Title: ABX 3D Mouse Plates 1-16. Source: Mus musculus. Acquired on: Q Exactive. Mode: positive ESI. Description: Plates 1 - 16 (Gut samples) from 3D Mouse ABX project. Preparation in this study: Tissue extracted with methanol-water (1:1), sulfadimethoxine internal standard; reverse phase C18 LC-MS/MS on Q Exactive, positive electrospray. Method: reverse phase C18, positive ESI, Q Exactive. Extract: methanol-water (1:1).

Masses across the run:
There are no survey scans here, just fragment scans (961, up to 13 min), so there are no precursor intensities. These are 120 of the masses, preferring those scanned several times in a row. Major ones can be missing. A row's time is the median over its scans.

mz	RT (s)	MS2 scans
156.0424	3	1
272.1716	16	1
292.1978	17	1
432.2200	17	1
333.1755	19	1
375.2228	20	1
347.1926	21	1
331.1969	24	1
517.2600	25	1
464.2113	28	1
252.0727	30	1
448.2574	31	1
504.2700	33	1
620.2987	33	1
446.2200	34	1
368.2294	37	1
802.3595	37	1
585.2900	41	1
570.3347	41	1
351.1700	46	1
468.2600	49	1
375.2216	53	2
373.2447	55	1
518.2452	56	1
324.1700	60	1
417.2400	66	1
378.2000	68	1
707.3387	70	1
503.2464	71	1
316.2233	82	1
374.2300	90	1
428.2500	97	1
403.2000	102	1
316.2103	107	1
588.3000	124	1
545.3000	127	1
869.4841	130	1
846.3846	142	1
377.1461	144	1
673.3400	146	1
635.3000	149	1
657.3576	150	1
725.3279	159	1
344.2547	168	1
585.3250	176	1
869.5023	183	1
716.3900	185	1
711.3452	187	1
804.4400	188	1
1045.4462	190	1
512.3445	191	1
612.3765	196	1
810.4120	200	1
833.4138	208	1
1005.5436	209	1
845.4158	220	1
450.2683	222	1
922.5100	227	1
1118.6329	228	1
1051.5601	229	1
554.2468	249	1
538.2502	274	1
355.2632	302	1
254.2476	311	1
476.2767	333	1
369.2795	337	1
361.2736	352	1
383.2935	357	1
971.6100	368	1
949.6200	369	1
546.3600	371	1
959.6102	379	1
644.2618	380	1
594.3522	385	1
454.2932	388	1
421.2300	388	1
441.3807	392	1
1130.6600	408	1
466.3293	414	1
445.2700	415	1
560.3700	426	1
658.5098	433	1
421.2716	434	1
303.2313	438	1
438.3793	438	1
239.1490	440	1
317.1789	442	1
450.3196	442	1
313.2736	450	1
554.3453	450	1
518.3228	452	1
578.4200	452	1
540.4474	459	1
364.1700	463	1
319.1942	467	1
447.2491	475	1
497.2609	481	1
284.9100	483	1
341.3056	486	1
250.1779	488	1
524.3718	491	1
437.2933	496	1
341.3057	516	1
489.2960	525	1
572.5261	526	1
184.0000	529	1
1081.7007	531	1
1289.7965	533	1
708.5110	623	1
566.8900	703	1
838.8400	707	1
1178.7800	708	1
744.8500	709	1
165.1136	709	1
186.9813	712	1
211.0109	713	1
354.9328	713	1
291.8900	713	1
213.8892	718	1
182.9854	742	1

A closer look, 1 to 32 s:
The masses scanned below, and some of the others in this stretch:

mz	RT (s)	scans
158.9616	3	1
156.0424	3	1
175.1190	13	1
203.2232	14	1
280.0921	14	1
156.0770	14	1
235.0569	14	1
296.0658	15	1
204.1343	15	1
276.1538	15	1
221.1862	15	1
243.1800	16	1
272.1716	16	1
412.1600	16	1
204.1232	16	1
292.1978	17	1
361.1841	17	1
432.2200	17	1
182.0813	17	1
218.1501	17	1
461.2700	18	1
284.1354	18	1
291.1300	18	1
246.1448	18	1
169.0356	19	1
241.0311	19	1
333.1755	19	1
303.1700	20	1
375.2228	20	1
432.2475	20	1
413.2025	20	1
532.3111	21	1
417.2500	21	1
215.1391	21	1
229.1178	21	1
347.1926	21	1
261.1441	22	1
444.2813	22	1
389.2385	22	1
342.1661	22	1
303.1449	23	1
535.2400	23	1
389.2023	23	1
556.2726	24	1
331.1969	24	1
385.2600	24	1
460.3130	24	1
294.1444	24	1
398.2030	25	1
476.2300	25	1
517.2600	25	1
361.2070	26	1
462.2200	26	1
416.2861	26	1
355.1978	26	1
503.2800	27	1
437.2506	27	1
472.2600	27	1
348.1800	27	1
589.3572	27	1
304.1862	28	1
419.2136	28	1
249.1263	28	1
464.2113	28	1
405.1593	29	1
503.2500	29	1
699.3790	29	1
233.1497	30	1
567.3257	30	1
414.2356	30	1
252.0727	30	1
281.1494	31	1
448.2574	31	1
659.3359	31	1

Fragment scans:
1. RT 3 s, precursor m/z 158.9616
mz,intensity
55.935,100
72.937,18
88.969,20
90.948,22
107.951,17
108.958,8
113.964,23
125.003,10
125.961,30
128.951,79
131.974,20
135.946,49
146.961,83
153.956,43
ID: Reads as salt cluster ion.

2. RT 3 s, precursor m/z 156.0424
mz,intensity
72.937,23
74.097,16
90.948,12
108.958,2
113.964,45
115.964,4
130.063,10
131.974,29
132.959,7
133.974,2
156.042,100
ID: Reads as inorganic or metal-containing ion. A better scan would help confirm this.

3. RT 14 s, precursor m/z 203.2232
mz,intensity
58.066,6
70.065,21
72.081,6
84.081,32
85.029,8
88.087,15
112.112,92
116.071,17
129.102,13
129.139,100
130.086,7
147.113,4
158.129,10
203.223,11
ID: Likely Spermine, NCCCNCCCCNCCCN (C10H26N4, [M+H]+). Likely class: Organonitrogen compounds.
Peaks:
m/z 203.223 C10H27N4+ (precursor)
m/z 129.139 C7H17N2+ (*CCCCNCCCN)
m/z 88.087 C3H10N3+
m/z 84.081 C5H10N+
m/z 72.081 C4H10N+
m/z 70.065 C4H8N+
m/z 58.066 C3H8N+
Ranked candidates for C10H26N4 [M+H]+:
0.86 Spermine, NCCCNCCCCNCCCN
0.14 none of these

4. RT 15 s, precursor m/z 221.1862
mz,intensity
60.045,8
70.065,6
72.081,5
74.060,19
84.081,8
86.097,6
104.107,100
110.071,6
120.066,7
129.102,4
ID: Low-mass fragments fit 120.066 C4H10NO3+, 104.107 C5H14NO+, 86.097 C5H12N+, 74.060 C3H8NO+, 72.081 C4H10N+, 60.045 C2H6NO+. Candidate ion formulas, none certain: C10H25N2O3+ 0.45.

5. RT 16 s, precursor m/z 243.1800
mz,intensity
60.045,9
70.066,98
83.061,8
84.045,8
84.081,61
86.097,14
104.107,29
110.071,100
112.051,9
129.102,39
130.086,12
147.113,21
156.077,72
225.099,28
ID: Low-mass fragments fit 156.077 C6H10N3O2+, 147.113 C6H15N2O2+, 130.086 C6H12NO2+, 112.051 C4H6N3O+, 110.071 C5H8N3+, 104.107 C5H14NO+, 86.097 C5H12N+, 84.081 C5H10N+, 84.045 C4H6NO+, 83.061 C4H7N2+, 70.066 C4H8N+, 60.045 C2H6NO+.

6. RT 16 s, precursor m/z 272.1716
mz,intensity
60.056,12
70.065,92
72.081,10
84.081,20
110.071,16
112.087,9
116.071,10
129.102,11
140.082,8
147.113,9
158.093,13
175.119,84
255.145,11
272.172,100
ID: [M+H]+ of C11H21N5O3; a weak lead is Prolylarginine, N=C(N)NCCCC(NC(=O)C1CCCN1)C(=O)O or something close to it. Likely class: Carboxylic acids and derivatives.
Peaks:
m/z 272.172 C11H22N5O3+ (precursor)
m/z 255.145 C11H19N4O3+ (NH3 lost)
m/z 175.119 C6H15N4O2+ (C5H7NO lost)
m/z 158.093 C6H12N3O2+
m/z 147.113 C6H15N2O2+
m/z 140.082 C6H10N3O+
m/z 116.071 C5H10NO2+
m/z 112.087 C5H10N3+
m/z 110.071 C5H8N3+
m/z 84.081 C5H10N+
m/z 72.081 C4H10N+
m/z 70.065 C4H8N+
Ranked candidates for C11H21N5O3 [M+H]+:
0.31 Prolylarginine, N=C(N)NCCCC(NC(=O)C1CCCN1)C(=O)O
0.69 none of these

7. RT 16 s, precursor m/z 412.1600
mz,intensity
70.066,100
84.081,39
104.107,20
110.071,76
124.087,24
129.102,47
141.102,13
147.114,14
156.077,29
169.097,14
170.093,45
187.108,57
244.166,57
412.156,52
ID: Low-mass fragments fit 170.093 C7H12N3O2+, 169.097 C8H13N2O2+, 156.077 C6H10N3O2+, 141.102 C7H13N2O+, 124.087 C6H10N3+, 110.071 C5H8N3+, 104.107 C5H14NO+, 84.081 C5H10N+, 70.066 C4H8N+.

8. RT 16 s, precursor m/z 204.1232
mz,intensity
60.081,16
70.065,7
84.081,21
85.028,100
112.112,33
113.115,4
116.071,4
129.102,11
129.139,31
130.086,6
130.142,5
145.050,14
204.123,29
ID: [M]+ of C9H18NO4; a weak lead is Acetylcarnitine, CC(=O)OC(CC(=O)O)C[N+](C)(C)C or something close to it.
Peaks:
m/z 204.123 C9H18NO4+ (precursor)
m/z 145.050 C6H9O4+ (C3H9N lost)
m/z 130.086 C6H12NO2+ (C3H6O2 lost)
m/z 116.071 C5H10NO2+ (C4H8O2 lost)
m/z 112.112 C7H14N+ (C2H4O4 lost)
m/z 85.028 C4H5O2+
m/z 84.081 C5H10N+
m/z 70.065 C4H8N+
m/z 60.081 C3H10N+

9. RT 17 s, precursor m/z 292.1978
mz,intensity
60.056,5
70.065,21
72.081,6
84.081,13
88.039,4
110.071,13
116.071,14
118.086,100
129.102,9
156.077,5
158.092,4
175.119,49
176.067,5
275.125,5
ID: Best ion formula, uncertain: C11H26N5O4+. Another ion of the same compound would help confirm this.
Peaks:
m/z 176.067 C5H10N3O4+
m/z 175.119 C6H15N4O2+
m/z 158.092 C6H12N3O2+
m/z 156.077 C6H10N3O2+
m/z 118.086 C5H12NO2+
m/z 116.071 C5H10NO2+
m/z 110.071 C5H8N3+
m/z 88.039 C3H6NO2+
m/z 84.081 C5H10N+
m/z 72.081 C4H10N+
m/z 70.065 C4H8N+

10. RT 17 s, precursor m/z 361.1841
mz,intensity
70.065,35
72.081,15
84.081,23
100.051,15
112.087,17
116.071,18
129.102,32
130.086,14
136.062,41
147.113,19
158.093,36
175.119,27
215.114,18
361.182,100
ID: Best ion formula, uncertain: C13H25N6O6+.
Peaks:
m/z 361.182 C13H25N6O6+ (precursor)
m/z 215.114 C8H15N4O3+
m/z 175.119 C6H15N4O2+
m/z 158.093 C6H12N3O2+
m/z 147.113 C6H15N2O2+
m/z 136.062 C5H6N5+
m/z 130.086 C6H12NO2+
m/z 116.071 C5H10NO2+
m/z 112.087 C5H10N3+
m/z 100.051 C3H6N3O+
m/z 84.081 C5H10N+
m/z 72.081 C4H10N+
m/z 70.065 C4H8N+

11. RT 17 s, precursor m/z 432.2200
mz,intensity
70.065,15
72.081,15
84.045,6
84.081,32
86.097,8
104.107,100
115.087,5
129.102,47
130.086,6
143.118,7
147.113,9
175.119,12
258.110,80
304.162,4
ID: Low-mass fragments fit 147.113 C6H15N2O2+, 143.118 C7H15N2O+, 104.107 C5H14NO+, 86.097 C5H12N+, 84.081 C5H10N+, 84.045 C4H6NO+, 72.081 C4H10N+, 70.065 C4H8N+.

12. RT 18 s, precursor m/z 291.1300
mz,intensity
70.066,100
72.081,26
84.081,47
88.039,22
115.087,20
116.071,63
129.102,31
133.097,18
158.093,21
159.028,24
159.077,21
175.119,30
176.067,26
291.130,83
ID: [M+H]+ of C10H18N4O6; best candidate, uncertain: Argininosuccinic acid, N=C(NCCCC(N)C(=O)O)NC(CC(=O)O)C(=O)O. Likely class: Carboxylic acids and derivatives.
Peaks:
m/z 291.130 C10H19N4O6+ (precursor)
m/z 176.067 C5H10N3O4+
m/z 175.119 C6H15N4O2+
m/z 159.077 C6H11N2O3+
m/z 158.093 C6H12N3O2+
m/z 133.097 C5H13N2O2+
m/z 116.071 C5H10NO2+
m/z 115.087 C5H11N2O+
m/z 88.039 C3H6NO2+
m/z 84.081 C5H10N+
m/z 72.081 C4H10N+
m/z 70.066 C4H8N+
Ranked candidates for C10H18N4O6 [M+H]+:
0.72 Argininosuccinic acid, N=C(NCCCC(N)C(=O)O)NC(CC(=O)O)C(=O)O
0.28 none of these

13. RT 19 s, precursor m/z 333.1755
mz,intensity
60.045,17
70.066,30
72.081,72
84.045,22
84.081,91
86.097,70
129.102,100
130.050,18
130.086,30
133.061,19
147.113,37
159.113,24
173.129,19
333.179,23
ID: Best ion formula, uncertain: C13H25N4O6+.
Peaks:
m/z 333.179 C13H25N4O6+ (precursor)
m/z 173.129 C8H17N2O2+
m/z 159.113 C7H15N2O2+
m/z 147.113 C6H15N2O2+
m/z 133.061 C4H9N2O3+
m/z 130.086 C6H12NO2+
m/z 130.050 C5H8NO3+
m/z 86.097 C5H12N+
m/z 84.081 C5H10N+
m/z 84.045 C4H6NO+
m/z 72.081 C4H10N+
m/z 70.066 C4H8N+
m/z 60.045 C2H6NO+

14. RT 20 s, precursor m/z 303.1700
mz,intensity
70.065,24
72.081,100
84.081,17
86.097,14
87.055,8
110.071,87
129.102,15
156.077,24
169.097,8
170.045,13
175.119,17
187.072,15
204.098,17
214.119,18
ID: Low-mass fragments fit 169.097 C8H13N2O2+, 110.071 C5H8N3+, 87.055 C3H7N2O+, 86.097 C5H12N+, 84.081 C5H10N+, 72.081 C4H10N+, 70.065 C4H8N+.

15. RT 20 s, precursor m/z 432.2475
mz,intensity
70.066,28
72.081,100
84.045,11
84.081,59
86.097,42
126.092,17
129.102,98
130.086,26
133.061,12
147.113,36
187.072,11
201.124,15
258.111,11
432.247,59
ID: Ion C18H34N5O7+, likely [M+H]+ of C18H33N5O7; structure open. A better scan would help confirm this.
Peaks:
m/z 432.247 C18H34N5O7+ (precursor)
m/z 258.111 C12H18O6+•
m/z 201.124 C9H17N2O3+
m/z 187.072 C7H11N2O4+
m/z 147.113 C6H15N2O2+
m/z 133.061 C4H9N2O3+
m/z 130.086 C6H12NO2+
m/z 126.092 C7H12NO+
m/z 86.097 C5H12N+
m/z 84.081 C5H10N+
m/z 84.045 C4H6NO+
m/z 72.081 C4H10N+
m/z 70.066 C4H8N+
Ranked candidates for C18H33N5O7 [M+H]+:
0.13 CC(C)CC(NC(=O)C(N)CCC(N)=O)C(=O)NC(C)C(=O)NC(C(=O)O)C(C)O (in silico)
0.04 CCC(C)C(NC(=O)C(N)CCC(N)=O)C(=O)NC(C)C(=O)NC(C(=O)O)C(C)O (in silico)
0.83 none of these

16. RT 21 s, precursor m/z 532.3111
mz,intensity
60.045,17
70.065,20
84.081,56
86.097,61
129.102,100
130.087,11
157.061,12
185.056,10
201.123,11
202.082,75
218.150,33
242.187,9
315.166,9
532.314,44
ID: Best ion formula, uncertain: C22H42N7O8+.
Peaks:
m/z 532.314 C22H42N7O8+ (precursor)
m/z 315.166 C13H23N4O5+
m/z 242.187 C12H24N3O2+
m/z 218.150 C9H20N3O3+
m/z 202.082 C7H12N3O4+
m/z 201.123 C9H17N2O3+
m/z 185.056 C7H9N2O4+
m/z 157.061 C6H9N2O3+
m/z 130.087 C6H12NO2+
m/z 86.097 C5H12N+
m/z 84.081 C5H10N+
m/z 70.065 C4H8N+
m/z 60.045 C2H6NO+

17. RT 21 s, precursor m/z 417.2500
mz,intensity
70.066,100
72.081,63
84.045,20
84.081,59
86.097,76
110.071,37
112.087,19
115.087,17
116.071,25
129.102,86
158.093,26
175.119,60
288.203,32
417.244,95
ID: Candidate ion formulas, none certain: C22H33N4O4+ 0.58. The first would be C22H32N4O4 as [M+H]+. Assuming C22H33N4O4+: assigned product ions: 175.119 C6H15N4O2+, 158.093 C6H12N3O2+, 116.071 C5H10NO2+, 115.087 C5H11N2O+, 112.087 C5H10N3+, 110.071 C5H8N3+, 86.097 C5H12N+, 84.081 C5H10N+, 84.045 C4H6NO+, 72.081 C4H10N+, 70.066 C4H8N+.

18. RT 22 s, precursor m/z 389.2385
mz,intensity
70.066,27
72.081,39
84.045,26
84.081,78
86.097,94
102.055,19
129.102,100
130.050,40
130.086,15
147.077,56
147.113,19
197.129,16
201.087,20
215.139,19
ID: [M+H]+ of C17H32N4O6; a weak lead is Lys-Glu-Ile, CCC(C)C(NC(=O)C(CCC(=O)O)NC(=O)C(N)CCCCN)C(=O)O or something close to it. Likely class: Polypeptides.
Peaks:
m/z 215.139 C10H19N2O3+
m/z 201.087 C8H13N2O4+
m/z 197.129 C10H17N2O2+
m/z 147.113 C6H15N2O2+
m/z 147.077 C5H11N2O3+
m/z 130.086 C6H12NO2+
m/z 130.050 C5H8NO3+
m/z 102.055 C4H8NO2+
m/z 86.097 C5H12N+
m/z 84.081 C5H10N+
m/z 84.045 C4H6NO+
m/z 72.081 C4H10N+
m/z 70.066 C4H8N+

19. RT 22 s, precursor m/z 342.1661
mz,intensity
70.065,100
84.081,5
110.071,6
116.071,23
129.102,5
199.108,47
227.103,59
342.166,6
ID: [M+H]+ of C15H23N3O6; probably Pro-Glu-Pro, O=C(O)CCC(NC(=O)C1CCCN1)C(=O)N1CCCC1C(=O)O or a near isomer. Likely class: Polypeptides.
Peaks:
m/z 342.166 C15H24N3O6+ (precursor)
m/z 227.103 C10H15N2O4+
m/z 199.108 C9H15N2O3+
m/z 116.071 C5H10NO2+
m/z 110.071 C5H8N3+
m/z 84.081 C5H10N+
m/z 70.065 C4H8N+

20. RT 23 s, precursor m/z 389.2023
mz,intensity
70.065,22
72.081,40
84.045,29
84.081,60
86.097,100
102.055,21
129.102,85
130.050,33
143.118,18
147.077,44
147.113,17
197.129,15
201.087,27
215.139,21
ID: Ion C16H29N4O7+, likely [M+H]+ of C16H28N4O7; structure open. A better scan would help confirm this.
Peaks:
m/z 215.139 C10H19N2O3+
m/z 201.087 C8H13N2O4+
m/z 197.129 C10H17N2O2+
m/z 147.113 C6H15N2O2+
m/z 147.077 C5H11N2O3+
m/z 143.118 C7H15N2O+
m/z 130.050 C5H8NO3+
m/z 102.055 C4H8NO2+
m/z 86.097 C5H12N+
m/z 84.081 C5H10N+
m/z 84.045 C4H6NO+
m/z 72.081 C4H10N+
m/z 70.065 C4H8N+
Ranked candidates for C16H28N4O7 [M+H]+:
0.05 Ile-Gln-Glu, CCC(C)C(N)C(=O)NC(CCC(N)=O)C(=O)NC(CCC(=O)O)C(=O)O
0.03 Leu-Gln-Glu, CC(C)CC(N)C(=O)NC(CCC(N)=O)C(=O)NC(CCC(=O)O)C(=O)O
0.03 Ile-Glu-Gln, CCC(C)C(N)C(=O)NC(CCC(=O)O)C(=O)NC(CCC(N)=O)C(=O)O
0.89 none of these

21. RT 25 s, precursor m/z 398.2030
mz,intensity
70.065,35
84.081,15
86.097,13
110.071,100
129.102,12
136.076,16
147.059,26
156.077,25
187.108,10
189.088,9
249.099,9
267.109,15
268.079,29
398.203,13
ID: [M+H]+ of C17H27N5O6; a weak lead is CC(C)CC(NC(=O)C(N)Cc1cnc[nH]1)C(=O)NC(CCC(=O)O)C(=O)O or something close to it.
Peaks:
m/z 398.203 C17H28N5O6+ (precursor)
m/z 267.109 C11H15N4O4+
m/z 249.099 C11H13N4O3+
m/z 189.088 C7H13N2O4+
m/z 187.108 C8H15N2O3+
m/z 156.077 C6H10N3O2+
m/z 136.076 C8H10NO+
m/z 110.071 C5H8N3+
m/z 86.097 C5H12N+
m/z 84.081 C5H10N+
m/z 70.065 C4H8N+

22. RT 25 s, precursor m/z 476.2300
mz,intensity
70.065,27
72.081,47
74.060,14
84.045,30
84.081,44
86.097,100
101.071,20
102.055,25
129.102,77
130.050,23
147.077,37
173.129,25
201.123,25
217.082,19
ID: Low-mass fragments fit 173.129 C8H17N2O2+, 147.077 C5H11N2O3+, 130.050 C5H8NO3+, 102.055 C4H8NO2+, 101.071 C4H9N2O+, 86.097 C5H12N+, 84.081 C5H10N+, 84.045 C4H6NO+, 74.060 C3H8NO+, 72.081 C4H10N+, 70.065 C4H8N+.

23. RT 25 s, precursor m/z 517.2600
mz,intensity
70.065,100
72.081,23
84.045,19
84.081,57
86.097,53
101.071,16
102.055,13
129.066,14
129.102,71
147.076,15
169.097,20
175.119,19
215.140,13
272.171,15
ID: Ion C21H37N6O9+, likely [M+H]+ of C21H36N6O9; structure open. A better scan would help confirm this.
Peaks:
m/z 272.171 C11H22N5O3+
m/z 215.140 C10H19N2O3+
m/z 175.119 C6H15N4O2+
m/z 169.097 C8H13N2O2+
m/z 147.076 C5H11N2O3+
m/z 129.066 C5H9N2O2+
m/z 102.055 C4H8NO2+
m/z 101.071 C4H9N2O+
m/z 86.097 C5H12N+
m/z 84.081 C5H10N+
m/z 84.045 C4H6NO+
m/z 72.081 C4H10N+
m/z 70.065 C4H8N+
Ranked candidates for C21H36N6O9 [M+H]+:
0.11 CC(C)C(NC(=O)C(N)CO)C(=O)NC(CC(N)=O)C(=O)N1CCCC1C(=O)NC(C(=O)O)C(C)O (in silico)
0.89 none of these

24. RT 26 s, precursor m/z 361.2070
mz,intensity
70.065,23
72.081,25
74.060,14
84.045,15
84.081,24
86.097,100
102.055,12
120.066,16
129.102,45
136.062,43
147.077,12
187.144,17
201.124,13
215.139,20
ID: [M+H]+ of C15H28N4O6; a weak lead is Leu-Gln-Thr, CC(C)CC(N)C(=O)NC(CCC(N)=O)C(=O)NC(C(=O)O)C(C)O or something close to it.
Peaks:
m/z 215.139 C10H19N2O3+
m/z 201.124 C9H17N2O3+
m/z 187.144 C9H19N2O2+
m/z 147.077 C5H11N2O3+
m/z 120.066 C4H10NO3+
m/z 102.055 C4H8NO2+
m/z 86.097 C5H12N+
m/z 84.081 C5H10N+
m/z 84.045 C4H6NO+
m/z 74.060 C3H8NO+
m/z 72.081 C4H10N+
m/z 70.065 C4H8N+
Ranked candidates for C15H28N4O6 [M+H]+:
0.33 Leu-Gln-Thr, CC(C)CC(N)C(=O)NC(CCC(N)=O)C(=O)NC(C(=O)O)C(C)O
0.05 Leu-Thr-Gln, CC(C)CC(N)C(=O)NC(C(=O)NC(CCC(N)=O)C(=O)O)C(C)O
0.05 Ile-Gln-Thr, CCC(C)C(N)C(=O)NC(CCC(N)=O)C(=O)NC(C(=O)O)C(C)O
0.57 none of these

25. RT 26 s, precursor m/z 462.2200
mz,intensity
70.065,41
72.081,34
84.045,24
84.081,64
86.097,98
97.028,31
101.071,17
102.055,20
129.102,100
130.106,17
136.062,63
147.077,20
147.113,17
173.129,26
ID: Best ion formula, uncertain: C18H32N5O9+.
Peaks:
m/z 173.129 C8H17N2O2+
m/z 147.113 C6H15N2O2+
m/z 147.077 C5H11N2O3+
m/z 136.062 C5H6N5+
m/z 102.055 C4H8NO2+
m/z 101.071 C4H9N2O+
m/z 97.028 C5H5O2+
m/z 86.097 C5H12N+
m/z 84.081 C5H10N+
m/z 84.045 C4H6NO+
m/z 72.081 C4H10N+
m/z 70.065 C4H8N+

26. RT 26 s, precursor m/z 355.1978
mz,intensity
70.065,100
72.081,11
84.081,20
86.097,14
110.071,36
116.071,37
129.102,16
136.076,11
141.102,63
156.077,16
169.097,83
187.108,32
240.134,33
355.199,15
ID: [M+H]+ of C16H26N4O5; a weak lead is CC(N)C(=O)N1CCCC1C(=O)NC(C)C(=O)N1CCCC1C(=O)O or something close to it. Likely class: Polypeptides.
Peaks:
m/z 355.199 C16H27N4O5+ (precursor)
m/z 240.134 C11H18N3O3+
m/z 187.108 C8H15N2O3+
m/z 169.097 C8H13N2O2+
m/z 156.077 C6H10N3O2+
m/z 141.102 C7H13N2O+
m/z 136.076 C8H10NO+
m/z 116.071 C5H10NO2+
m/z 110.071 C5H8N3+
m/z 86.097 C5H12N+
m/z 84.081 C5H10N+
m/z 72.081 C4H10N+
m/z 70.065 C4H8N+

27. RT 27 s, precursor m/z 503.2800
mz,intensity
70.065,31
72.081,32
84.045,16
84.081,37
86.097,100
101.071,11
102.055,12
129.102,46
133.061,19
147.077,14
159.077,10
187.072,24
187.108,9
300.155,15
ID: Best ion formula, uncertain: C21H39N6O8+. Another ion of the same compound would help confirm this.
Peaks:
m/z 300.155 C13H22N3O5+
m/z 187.108 C8H15N2O3+
m/z 187.072 C7H11N2O4+
m/z 159.077 C6H11N2O3+
m/z 147.077 C5H11N2O3+
m/z 133.061 C4H9N2O3+
m/z 102.055 C4H8NO2+
m/z 101.071 C4H9N2O+
m/z 86.097 C5H12N+
m/z 84.081 C5H10N+
m/z 84.045 C4H6NO+
m/z 72.081 C4H10N+
m/z 70.065 C4H8N+

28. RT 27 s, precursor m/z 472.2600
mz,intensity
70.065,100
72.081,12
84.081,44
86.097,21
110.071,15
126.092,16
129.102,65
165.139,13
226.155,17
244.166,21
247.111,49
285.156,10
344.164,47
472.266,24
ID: Best ion formula, uncertain: C20H35N6O7+. What was isolated is the M+1 isotope of that ion.

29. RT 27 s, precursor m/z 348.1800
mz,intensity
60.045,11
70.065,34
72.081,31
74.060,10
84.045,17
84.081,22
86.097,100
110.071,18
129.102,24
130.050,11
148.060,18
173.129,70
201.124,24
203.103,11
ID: Low-mass fragments fit 173.129 C8H17N2O2+, 130.050 C5H8NO3+, 110.071 C5H8N3+, 86.097 C5H12N+, 84.081 C5H10N+, 84.045 C4H6NO+, 74.060 C3H8NO+, 72.081 C4H10N+, 70.065 C4H8N+, 60.045 C2H6NO+.

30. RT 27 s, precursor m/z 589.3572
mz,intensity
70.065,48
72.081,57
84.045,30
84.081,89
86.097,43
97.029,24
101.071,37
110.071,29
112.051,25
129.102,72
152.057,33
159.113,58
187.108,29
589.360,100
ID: Low-mass fragments fit 159.113 C7H15N2O2+, 112.051 C4H6N3O+, 110.071 C5H8N3+, 101.071 C4H9N2O+, 97.029 C5H5O2+, 86.097 C5H12N+, 84.081 C5H10N+, 84.045 C4H6NO+, 72.081 C4H10N+, 70.065 C4H8N+.

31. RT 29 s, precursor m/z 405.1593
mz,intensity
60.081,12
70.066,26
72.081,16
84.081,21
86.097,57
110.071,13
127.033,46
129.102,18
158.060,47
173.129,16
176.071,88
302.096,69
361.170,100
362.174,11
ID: Neutral losses: CO2 to 361.170. Low-mass fragments fit 173.129 C8H17N2O2+, 110.071 C5H8N3+, 86.097 C5H12N+, 84.081 C5H10N+, 72.081 C4H10N+, 70.066 C4H8N+, 60.081 C3H10N+. Candidate ion formulas, none certain: C19H25N4O4S+ 0.45.

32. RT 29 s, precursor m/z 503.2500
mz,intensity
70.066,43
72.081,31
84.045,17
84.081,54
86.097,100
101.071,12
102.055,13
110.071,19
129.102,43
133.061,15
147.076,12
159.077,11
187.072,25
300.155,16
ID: Low-mass fragments fit 159.077 C6H11N2O3+, 147.076 C5H11N2O3+, 110.071 C5H8N3+, 102.055 C4H8NO2+, 101.071 C4H9N2O+, 86.097 C5H12N+, 84.081 C5H10N+, 84.045 C4H6NO+, 72.081 C4H10N+, 70.066 C4H8N+. Candidate ion formulas, none certain: C25H35N4O7+ 0.11.

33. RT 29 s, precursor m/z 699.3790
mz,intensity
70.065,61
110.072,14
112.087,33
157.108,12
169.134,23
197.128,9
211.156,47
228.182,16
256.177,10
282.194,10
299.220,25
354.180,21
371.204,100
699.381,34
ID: Low-mass fragments fit 169.134 C9H17N2O+, 157.108 C6H13N4O+, 112.087 C5H10N3+, 110.072 C5H8N3+, 70.065 C4H8N+.

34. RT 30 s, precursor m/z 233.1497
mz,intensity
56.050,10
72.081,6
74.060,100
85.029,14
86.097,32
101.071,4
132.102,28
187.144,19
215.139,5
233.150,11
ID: Ion C10H21N2O4+, likely [M+H]+ of C10H20N2O4; structure open. Likely class: Carboxylic acids and derivatives.
Peaks:
m/z 233.150 C10H21N2O4+ (precursor)
m/z 215.139 C10H19N2O3+ (H2O lost)
m/z 187.144 C9H19N2O2+ (CH2O2 lost)
m/z 132.102 C6H14NO2+
m/z 101.071 C4H9N2O+
m/z 86.097 C5H12N+
m/z 85.029 C4H5O2+
m/z 74.060 C3H8NO+
m/z 72.081 C4H10N+
m/z 56.050 C3H6N+

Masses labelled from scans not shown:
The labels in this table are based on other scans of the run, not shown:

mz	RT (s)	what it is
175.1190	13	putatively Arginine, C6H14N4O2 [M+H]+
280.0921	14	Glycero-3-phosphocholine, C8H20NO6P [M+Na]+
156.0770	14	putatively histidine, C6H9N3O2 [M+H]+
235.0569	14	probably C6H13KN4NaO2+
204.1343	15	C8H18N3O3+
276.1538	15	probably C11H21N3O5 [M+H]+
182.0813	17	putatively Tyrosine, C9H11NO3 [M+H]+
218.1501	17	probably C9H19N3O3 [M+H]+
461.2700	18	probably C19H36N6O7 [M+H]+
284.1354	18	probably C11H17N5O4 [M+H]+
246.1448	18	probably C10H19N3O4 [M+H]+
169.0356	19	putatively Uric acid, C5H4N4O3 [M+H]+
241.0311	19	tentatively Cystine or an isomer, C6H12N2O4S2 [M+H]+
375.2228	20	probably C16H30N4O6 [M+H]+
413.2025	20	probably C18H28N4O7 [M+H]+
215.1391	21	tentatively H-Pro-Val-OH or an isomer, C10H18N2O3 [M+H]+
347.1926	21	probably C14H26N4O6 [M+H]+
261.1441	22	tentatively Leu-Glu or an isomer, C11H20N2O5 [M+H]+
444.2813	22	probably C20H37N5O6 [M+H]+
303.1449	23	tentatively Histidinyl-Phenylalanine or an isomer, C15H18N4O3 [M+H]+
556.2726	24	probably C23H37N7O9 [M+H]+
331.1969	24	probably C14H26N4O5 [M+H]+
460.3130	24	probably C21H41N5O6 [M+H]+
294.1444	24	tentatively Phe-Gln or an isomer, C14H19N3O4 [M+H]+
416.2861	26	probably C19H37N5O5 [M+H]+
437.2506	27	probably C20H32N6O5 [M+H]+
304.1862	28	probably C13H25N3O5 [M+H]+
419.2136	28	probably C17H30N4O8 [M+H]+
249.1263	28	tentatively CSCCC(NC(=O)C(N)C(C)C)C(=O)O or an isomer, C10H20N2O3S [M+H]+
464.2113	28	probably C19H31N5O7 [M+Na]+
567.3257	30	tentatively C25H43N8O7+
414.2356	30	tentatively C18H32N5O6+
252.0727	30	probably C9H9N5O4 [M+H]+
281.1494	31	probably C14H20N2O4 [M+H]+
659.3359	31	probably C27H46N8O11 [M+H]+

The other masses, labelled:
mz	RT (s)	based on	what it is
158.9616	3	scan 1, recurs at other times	probably a salt cluster ion (perhaps background, or a peak's tail)
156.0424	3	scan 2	probably an inorganic or metal-containing ion
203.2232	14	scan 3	likely Spermine, C10H26N4 [M+H]+
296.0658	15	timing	probably [M+K]+ of the molecule that gives 280.0921 (Glycero-3-phosphocholine)
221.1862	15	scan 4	unassigned
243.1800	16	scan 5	unassigned
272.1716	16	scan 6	tentatively Prolylarginine or an isomer, C11H21N5O3 [M+H]+
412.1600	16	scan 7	unassigned
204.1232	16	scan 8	tentatively Acetylcarnitine or an isomer, C9H18NO4 [M]+
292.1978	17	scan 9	tentatively C11H26N5O4+
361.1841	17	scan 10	tentatively C13H25N6O6+
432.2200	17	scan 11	unassigned
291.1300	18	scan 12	tentatively Argininosuccinic acid, C10H18N4O6 [M+H]+
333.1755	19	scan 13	tentatively C13H25N4O6+
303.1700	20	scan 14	unassigned
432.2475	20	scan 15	probably C18H33N5O7 [M+H]+
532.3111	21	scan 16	tentatively C22H42N7O8+
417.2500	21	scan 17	unassigned
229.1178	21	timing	probably [M+H-NH3]+ of the molecule that gives 246.1448 (C10H19N3O4)
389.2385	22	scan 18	tentatively Lys-Glu-Ile or an isomer, C17H32N4O6 [M+H]+
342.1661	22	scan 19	likely Pro-Glu-Pro or an isomer, C15H23N3O6 [M+H]+
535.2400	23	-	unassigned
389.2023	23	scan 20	probably C16H28N4O7 [M+H]+
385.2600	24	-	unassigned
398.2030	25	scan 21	tentatively CC(C)CC(NC(=O)C(N)Cc1cnc[nH]1)C(=O)NC(CCC(=O)O)C(=O)O or an isomer, C17H27N5O6 [M+H]+
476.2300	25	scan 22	unassigned
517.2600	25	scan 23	probably C21H36N6O9 [M+H]+
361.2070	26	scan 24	tentatively Leu-Gln-Thr or an isomer, C15H28N4O6 [M+H]+
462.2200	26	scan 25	tentatively C18H32N5O9+
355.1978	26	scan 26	tentatively CC(N)C(=O)N1CCCC1C(=O)NC(C)C(=O)N1CCCC1C(=O)O or an isomer, C16H26N4O5 [M+H]+
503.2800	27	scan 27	tentatively C21H39N6O8+
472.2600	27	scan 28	perhaps an isotope peak of C20H35N6O7+
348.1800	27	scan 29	unassigned
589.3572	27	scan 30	unassigned
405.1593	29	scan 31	unassigned
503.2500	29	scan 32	unassigned
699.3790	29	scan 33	unassigned
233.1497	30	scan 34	probably C10H20N2O4 [M+H]+
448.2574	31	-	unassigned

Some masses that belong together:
- At 14 s, 2 masses probably come from one molecule, Glycero-3-phosphocholine (C8H20NO6P): 280.0921 [M+Na]+ and 296.0658 [M+K]+.
- At 18 s, 2 masses probably come from one molecule, C10H19N3O4: 246.1448 [M+H]+ and 229.1178 [M+H-NH3]+.